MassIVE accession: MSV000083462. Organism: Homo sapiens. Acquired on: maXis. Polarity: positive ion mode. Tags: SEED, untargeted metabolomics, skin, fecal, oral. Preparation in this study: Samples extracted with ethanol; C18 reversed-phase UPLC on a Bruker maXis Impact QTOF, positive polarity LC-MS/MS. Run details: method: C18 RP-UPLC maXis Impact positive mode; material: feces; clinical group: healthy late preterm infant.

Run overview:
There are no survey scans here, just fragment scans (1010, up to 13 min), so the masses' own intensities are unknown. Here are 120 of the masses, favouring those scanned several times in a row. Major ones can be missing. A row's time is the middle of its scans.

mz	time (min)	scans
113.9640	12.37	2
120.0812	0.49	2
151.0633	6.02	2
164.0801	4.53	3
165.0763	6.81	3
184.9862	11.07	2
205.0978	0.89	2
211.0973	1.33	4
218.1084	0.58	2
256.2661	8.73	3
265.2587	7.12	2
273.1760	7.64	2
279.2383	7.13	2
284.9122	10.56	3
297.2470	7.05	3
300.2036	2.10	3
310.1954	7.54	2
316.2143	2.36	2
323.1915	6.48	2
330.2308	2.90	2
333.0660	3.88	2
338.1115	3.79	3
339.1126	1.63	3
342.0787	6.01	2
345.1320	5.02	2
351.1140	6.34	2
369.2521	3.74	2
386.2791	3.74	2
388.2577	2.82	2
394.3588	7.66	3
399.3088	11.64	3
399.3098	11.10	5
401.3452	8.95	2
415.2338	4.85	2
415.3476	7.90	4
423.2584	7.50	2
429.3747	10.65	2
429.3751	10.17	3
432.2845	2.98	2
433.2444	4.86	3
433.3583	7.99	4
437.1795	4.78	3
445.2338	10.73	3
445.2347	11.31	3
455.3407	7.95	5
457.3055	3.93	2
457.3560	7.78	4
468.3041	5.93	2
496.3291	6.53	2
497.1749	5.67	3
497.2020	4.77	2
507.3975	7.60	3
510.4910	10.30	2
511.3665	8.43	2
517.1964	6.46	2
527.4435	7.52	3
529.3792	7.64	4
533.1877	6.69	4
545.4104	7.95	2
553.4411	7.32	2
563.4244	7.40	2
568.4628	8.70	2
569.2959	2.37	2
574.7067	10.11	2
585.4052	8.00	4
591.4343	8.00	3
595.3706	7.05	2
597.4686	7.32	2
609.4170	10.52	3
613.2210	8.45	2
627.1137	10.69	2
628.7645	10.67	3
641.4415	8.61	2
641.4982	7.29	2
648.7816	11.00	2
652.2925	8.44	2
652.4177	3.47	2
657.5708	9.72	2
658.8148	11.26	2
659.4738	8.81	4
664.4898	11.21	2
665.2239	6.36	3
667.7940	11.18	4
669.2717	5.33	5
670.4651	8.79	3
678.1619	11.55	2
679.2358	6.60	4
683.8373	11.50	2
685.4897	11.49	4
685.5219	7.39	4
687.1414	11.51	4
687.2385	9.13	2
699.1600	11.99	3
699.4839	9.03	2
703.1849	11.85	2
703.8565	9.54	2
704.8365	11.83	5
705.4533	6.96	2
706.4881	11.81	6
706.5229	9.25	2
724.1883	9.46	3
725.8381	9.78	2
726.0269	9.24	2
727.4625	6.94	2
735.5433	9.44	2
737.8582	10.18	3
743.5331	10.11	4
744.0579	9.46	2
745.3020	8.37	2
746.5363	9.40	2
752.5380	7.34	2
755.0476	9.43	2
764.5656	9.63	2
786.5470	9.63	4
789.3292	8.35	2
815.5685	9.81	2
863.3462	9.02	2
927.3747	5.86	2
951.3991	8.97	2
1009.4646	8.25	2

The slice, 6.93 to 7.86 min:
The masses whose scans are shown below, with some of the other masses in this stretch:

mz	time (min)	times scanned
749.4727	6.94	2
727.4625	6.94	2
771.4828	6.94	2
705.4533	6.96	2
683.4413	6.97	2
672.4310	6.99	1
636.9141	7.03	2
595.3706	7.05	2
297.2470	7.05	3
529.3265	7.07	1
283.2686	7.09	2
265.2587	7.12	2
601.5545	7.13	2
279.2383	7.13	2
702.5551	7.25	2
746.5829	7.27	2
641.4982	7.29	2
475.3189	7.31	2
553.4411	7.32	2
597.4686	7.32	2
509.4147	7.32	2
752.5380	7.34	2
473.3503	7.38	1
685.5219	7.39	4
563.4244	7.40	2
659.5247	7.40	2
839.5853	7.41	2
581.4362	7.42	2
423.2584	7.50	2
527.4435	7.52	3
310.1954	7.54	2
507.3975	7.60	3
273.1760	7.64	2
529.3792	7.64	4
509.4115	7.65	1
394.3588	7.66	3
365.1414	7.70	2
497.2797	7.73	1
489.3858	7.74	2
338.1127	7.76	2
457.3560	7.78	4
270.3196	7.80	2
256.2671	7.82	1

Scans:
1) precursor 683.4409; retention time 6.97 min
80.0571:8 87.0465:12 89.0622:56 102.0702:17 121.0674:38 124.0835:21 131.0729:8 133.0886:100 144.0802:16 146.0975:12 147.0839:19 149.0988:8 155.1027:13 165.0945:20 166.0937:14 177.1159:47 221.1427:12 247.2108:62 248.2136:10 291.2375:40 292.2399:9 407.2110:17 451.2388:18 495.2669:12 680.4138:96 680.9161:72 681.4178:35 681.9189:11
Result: Tentative composition C35H64NaO11+. This scan alone may not settle the call.

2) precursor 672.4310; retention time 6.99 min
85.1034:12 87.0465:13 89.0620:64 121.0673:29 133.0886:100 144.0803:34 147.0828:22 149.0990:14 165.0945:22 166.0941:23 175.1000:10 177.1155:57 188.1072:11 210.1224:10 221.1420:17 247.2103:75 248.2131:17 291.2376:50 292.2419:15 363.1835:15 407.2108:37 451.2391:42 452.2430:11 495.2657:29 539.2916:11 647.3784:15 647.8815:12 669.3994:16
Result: Tentative composition C35H62NO11+. The call may need more than this one scan.
Fragment ions:
- 85.1034 C6H13+
- 89.0620 C4H9O2+
- 121.0673 C8H9O+
- 147.0828 C10H11O+
- 188.1072 C12H14NO+
- 363.1835 C20H27O6+

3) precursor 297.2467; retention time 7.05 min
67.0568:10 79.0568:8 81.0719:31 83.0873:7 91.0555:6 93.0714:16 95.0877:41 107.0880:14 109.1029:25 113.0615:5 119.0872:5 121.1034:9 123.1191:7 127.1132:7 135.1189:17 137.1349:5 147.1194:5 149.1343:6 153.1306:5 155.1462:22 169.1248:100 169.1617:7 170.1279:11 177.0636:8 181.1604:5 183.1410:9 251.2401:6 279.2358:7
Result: Tentative composition C18H33O3+. This scan alone may not settle the call.
Fragment ions:
- 81.0719 C6H9+
- 83.0873 C6H11+
- 91.0555 C7H7+
- 93.0714 C7H9+
- 95.0877 C7H11+
- 107.0880 C8H11+ (loss of C10H22O3)
- 109.1029 C8H13+ (loss of C10H20O3)
- 113.0615 C6H9O2+ (loss of C12H24O)
- 119.0872 C9H11+
- 121.1034 C9H13+ (loss of C9H20O3)
- 123.1191 C9H15+ (loss of C9H18O3)
- 127.1132 C8H15O+ (loss of C10H18O2)
- 135.1189 C10H15+ (loss of C8H18O3)
- 137.1349 C10H17+ (loss of C8H16O3)
- 147.1194 C11H15+
- 149.1343 C11H17+ (loss of C7H16O3)
- 169.1248 C10H17O2+ (loss of C8H16O)
- 181.1604 C12H21O+ (loss of C6H12O2)
- 183.1410 C11H19O2+ (loss of C7H14O)
- 251.2401 C17H31O+ (loss of CH2O2)
- 279.2358 C18H31O2+ (loss of H2O)

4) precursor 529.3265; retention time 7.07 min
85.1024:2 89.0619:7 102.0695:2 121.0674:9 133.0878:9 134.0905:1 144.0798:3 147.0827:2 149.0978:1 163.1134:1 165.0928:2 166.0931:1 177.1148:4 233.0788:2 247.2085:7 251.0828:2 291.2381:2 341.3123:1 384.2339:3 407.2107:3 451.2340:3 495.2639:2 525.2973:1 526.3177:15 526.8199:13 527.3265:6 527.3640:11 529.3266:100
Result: Tentative composition C26H51NaO7P+. This ion alone may not settle the call.

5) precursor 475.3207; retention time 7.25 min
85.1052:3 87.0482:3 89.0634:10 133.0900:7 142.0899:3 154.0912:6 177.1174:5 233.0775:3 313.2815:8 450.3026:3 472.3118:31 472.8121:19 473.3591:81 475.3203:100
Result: Tentative composition C27H43N2O5+. The call may need more than this one scan.

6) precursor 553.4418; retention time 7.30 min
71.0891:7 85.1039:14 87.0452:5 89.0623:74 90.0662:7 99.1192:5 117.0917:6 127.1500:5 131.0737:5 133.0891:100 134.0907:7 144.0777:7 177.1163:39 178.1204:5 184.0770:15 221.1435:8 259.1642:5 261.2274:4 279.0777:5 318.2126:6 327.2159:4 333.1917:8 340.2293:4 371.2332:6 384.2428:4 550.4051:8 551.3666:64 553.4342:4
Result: Tentative composition C28H61N2O8+. This ion alone may not settle the call.
Fragment ions:
- 87.0452 C4H7O2+
- 99.1192 C7H15+
- 117.0917 C6H13O2+
- 127.1500 C9H19+
- 184.0770 C12H10NO+
- 259.1642 C12H23N2O4+
- 327.2159 C13H31N2O7+

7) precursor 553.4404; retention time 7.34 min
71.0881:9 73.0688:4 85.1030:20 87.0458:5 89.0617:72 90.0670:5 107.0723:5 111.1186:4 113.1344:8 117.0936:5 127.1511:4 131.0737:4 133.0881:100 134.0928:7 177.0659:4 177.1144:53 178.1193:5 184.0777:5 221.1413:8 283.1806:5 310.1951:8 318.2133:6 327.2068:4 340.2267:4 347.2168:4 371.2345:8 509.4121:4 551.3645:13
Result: Tentative composition C28H61N2O8+. This ion alone may not settle the call.
Fragment ions:
- 85.1030 C6H13+
- 87.0458 C4H7O2+
- 107.0723 C4H11O3+
- 111.1186 C8H15+
- 113.1344 C8H17+
- 117.0936 C6H13O2+
- 177.0659 C9H9N2O2+
- 184.0777 C12H10NO+
- 327.2068 C14H31O8+
- 509.4121 C27H57O8+ (loss of CH4N2)

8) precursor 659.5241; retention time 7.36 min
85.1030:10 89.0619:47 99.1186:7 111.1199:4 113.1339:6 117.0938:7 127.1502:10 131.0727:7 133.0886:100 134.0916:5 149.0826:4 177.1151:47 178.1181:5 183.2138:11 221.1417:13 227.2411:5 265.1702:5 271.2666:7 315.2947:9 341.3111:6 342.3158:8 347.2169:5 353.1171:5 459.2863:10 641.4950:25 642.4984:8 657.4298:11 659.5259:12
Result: Tentative composition C39H72NaO6+.
Fragment ions:
- 85.1030 C6H13+
- 99.1186 C7H15+
- 113.1339 C8H17+
- 127.1502 C9H19+
- 131.0727 C6H11O3+
- 183.2138 C13H27+
- 221.1417 C10H21O5+
- 271.2666 C17H35O2+
- 315.2947 C19H39O3+
- 659.5259 C39H72NaO6+ (precursor)

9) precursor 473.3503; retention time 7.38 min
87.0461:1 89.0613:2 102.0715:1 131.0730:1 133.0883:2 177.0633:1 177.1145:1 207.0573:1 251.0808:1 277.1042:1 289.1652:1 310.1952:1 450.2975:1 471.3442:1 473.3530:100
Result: Likely formula C24H50O7 ([M+Na]+, ion C24H50NaO7+). This scan alone may not settle the call.
Possible structures for C24H50O7 [M+Na]+ (probability):
- 33% Hexaethylene glycol monododecyl ether, CCCCCCCCCCCCOCCOCCOCCOCCOCCOCCO
- 67% not listed
Fragment ions:
- 87.0461 C4H7O2+
- 289.1652 C12H26NaO6+ (loss of C12H24O)
- 473.3530 C24H50NaO7+ (precursor)

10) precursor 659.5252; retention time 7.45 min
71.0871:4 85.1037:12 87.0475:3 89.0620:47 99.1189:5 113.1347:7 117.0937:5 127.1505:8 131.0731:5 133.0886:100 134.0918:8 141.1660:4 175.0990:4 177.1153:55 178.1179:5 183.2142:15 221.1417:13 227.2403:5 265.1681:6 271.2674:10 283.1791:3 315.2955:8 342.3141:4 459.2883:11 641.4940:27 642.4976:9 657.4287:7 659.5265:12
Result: Tentative composition C39H72NaO6+. The call may need more than this one scan. Some main peaks are unassigned, so the spectrum may be mixed.

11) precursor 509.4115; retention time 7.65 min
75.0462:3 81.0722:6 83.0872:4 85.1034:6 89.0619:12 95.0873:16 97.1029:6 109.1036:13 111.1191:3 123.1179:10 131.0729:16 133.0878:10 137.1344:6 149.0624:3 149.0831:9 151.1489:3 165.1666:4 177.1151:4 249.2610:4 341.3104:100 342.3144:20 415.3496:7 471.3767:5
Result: Tentative composition C27H57O8+. This scan alone may not settle the call.

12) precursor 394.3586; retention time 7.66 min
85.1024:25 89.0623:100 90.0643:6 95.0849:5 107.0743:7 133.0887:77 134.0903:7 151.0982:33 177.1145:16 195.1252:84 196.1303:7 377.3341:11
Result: Tentative composition C21H48NO5+. This scan alone may not settle the call.

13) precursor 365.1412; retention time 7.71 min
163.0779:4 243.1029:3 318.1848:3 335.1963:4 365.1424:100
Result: Likely formula C20H22O5 ([M+Na]+, ion C20H22NaO5+). Class: Benzene and substituted derivatives. This scan alone may not settle the call.
Possible structures for C20H22O5 [M+Na]+ (probability):
- 23% Di(propylene glycol) dibenzoate, CC(COCC(C)OC(=O)c1ccccc1)OC(=O)c1ccccc1
- 16% 2-(2-benzoyloxypropoxy)propyl benzoate, CC(COC(=O)c1ccccc1)OCC(C)OC(=O)c1ccccc1
- 12% 3-(3-benzoyloxypropoxy)propyl benzoate, O=C(OCCCOCCCOC(=O)c1ccccc1)c1ccccc1
- 5% 2-(1-benzoyloxypropan-2-yloxy)propyl benzoate, CC(COC(=O)c1ccccc1)OC(C)COC(=O)c1ccccc1
- 44% not listed
Fragment ions:
- 163.0779 C10H11O2+

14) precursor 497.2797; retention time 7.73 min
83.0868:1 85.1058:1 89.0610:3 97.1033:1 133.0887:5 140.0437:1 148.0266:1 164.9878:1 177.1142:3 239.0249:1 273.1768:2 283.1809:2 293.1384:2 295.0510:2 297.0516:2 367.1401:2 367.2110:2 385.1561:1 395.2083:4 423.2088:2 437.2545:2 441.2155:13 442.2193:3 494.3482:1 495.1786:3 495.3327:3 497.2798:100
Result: Tentative composition C24H42NaO9+. This scan alone may not settle the call.
Fragment ions:
- 83.0868 C6H11+
- 89.0610 C4H9O2+
- 97.1033 C7H13+
- 177.1142 C8H17O4+
- 293.1384 C14H22NaO5+
- 367.1401 C16H24NaO8+ (loss of C8H18O)
- 437.2545 C22H38NaO7+ (loss of C2H4O2)
- 441.2155 C20H34NaO9+ (loss of C4H8)
- 497.2798 C24H42NaO9+ (precursor)

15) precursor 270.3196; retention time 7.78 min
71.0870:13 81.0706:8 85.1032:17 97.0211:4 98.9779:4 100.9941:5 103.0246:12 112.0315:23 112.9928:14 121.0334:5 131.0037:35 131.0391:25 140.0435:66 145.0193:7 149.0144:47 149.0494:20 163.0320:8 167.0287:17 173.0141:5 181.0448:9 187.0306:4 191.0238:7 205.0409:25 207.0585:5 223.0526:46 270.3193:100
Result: Tentative composition C18H40N+. This scan alone may not settle the call. Some main peaks are unassigned, so the spectrum may be mixed.

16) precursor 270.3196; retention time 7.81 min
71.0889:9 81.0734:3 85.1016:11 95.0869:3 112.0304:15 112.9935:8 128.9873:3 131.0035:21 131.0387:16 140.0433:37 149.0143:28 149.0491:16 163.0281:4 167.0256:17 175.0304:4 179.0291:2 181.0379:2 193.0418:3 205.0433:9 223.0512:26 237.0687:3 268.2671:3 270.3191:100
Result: Tentative composition C18H40N+. This scan alone may not settle the call. Some main peaks are unassigned, so the spectrum may be mixed.

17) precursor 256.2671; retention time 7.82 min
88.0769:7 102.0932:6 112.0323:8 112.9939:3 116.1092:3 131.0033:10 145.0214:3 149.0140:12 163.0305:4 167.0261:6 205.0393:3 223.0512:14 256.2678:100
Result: Tentative composition C16H34NO+. This scan alone may not settle the call.

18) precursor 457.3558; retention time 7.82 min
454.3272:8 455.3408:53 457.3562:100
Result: Tentative composition C24H50NaO6+. This ion alone may not settle the call.

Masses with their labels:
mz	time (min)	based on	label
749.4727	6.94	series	likely a PEG-type polymer or detergent, in a series 44.026 Da apart in neutral mass
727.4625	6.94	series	likely a PEG-type polymer or detergent, in a series 44.026 Da apart in neutral mass
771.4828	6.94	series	likely a PEG-type polymer or detergent, in a series 44.026 Da apart in neutral mass
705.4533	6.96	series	likely a PEG-type polymer or detergent, in a series 44.026 Da apart in neutral mass
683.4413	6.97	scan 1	tentatively C35H64NaO11+, in a PEG-type series, so probably a contaminant
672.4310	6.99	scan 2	tentatively C35H62NO11+
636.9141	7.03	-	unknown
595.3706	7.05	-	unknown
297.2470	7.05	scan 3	tentatively C18H33O3+
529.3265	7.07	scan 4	tentatively C26H51NaO7P+
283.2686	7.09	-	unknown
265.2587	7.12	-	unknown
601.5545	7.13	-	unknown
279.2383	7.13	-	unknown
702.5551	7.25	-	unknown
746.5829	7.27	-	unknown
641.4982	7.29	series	likely a PEG-type polymer or detergent, in a series 44.026 Da apart in neutral mass
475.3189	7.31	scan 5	tentatively C27H43N2O5+
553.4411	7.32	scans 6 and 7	tentatively C28H61N2O8+
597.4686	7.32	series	likely a PEG-type polymer or detergent, in a series 44.026 Da apart in neutral mass
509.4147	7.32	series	likely a PEG-type polymer or detergent, in a series 44.026 Da apart in neutral mass
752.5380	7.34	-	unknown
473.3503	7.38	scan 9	probably C24H50O7 [M+Na]+
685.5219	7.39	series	likely a PEG-type polymer or detergent, in a series 44.026 Da apart in neutral mass
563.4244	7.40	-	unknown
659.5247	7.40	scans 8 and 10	tentatively C39H72NaO6+
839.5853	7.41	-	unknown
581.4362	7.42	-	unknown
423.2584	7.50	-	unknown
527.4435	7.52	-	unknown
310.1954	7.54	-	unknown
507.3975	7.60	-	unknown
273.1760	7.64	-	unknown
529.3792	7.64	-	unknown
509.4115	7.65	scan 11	tentatively C27H57O8+, in a PEG-type series, so probably a contaminant
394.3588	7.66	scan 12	tentatively C21H48NO5+
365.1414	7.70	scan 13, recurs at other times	probably C20H22O5 [M+Na]+ (perhaps background, or a peak's tail)
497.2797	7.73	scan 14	tentatively C24H42NaO9+
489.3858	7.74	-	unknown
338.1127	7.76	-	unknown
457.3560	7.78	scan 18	tentatively C24H50NaO6+
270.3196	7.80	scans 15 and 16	tentatively C18H40N+ (the spectrum may be mixed)
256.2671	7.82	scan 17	tentatively C16H34NO+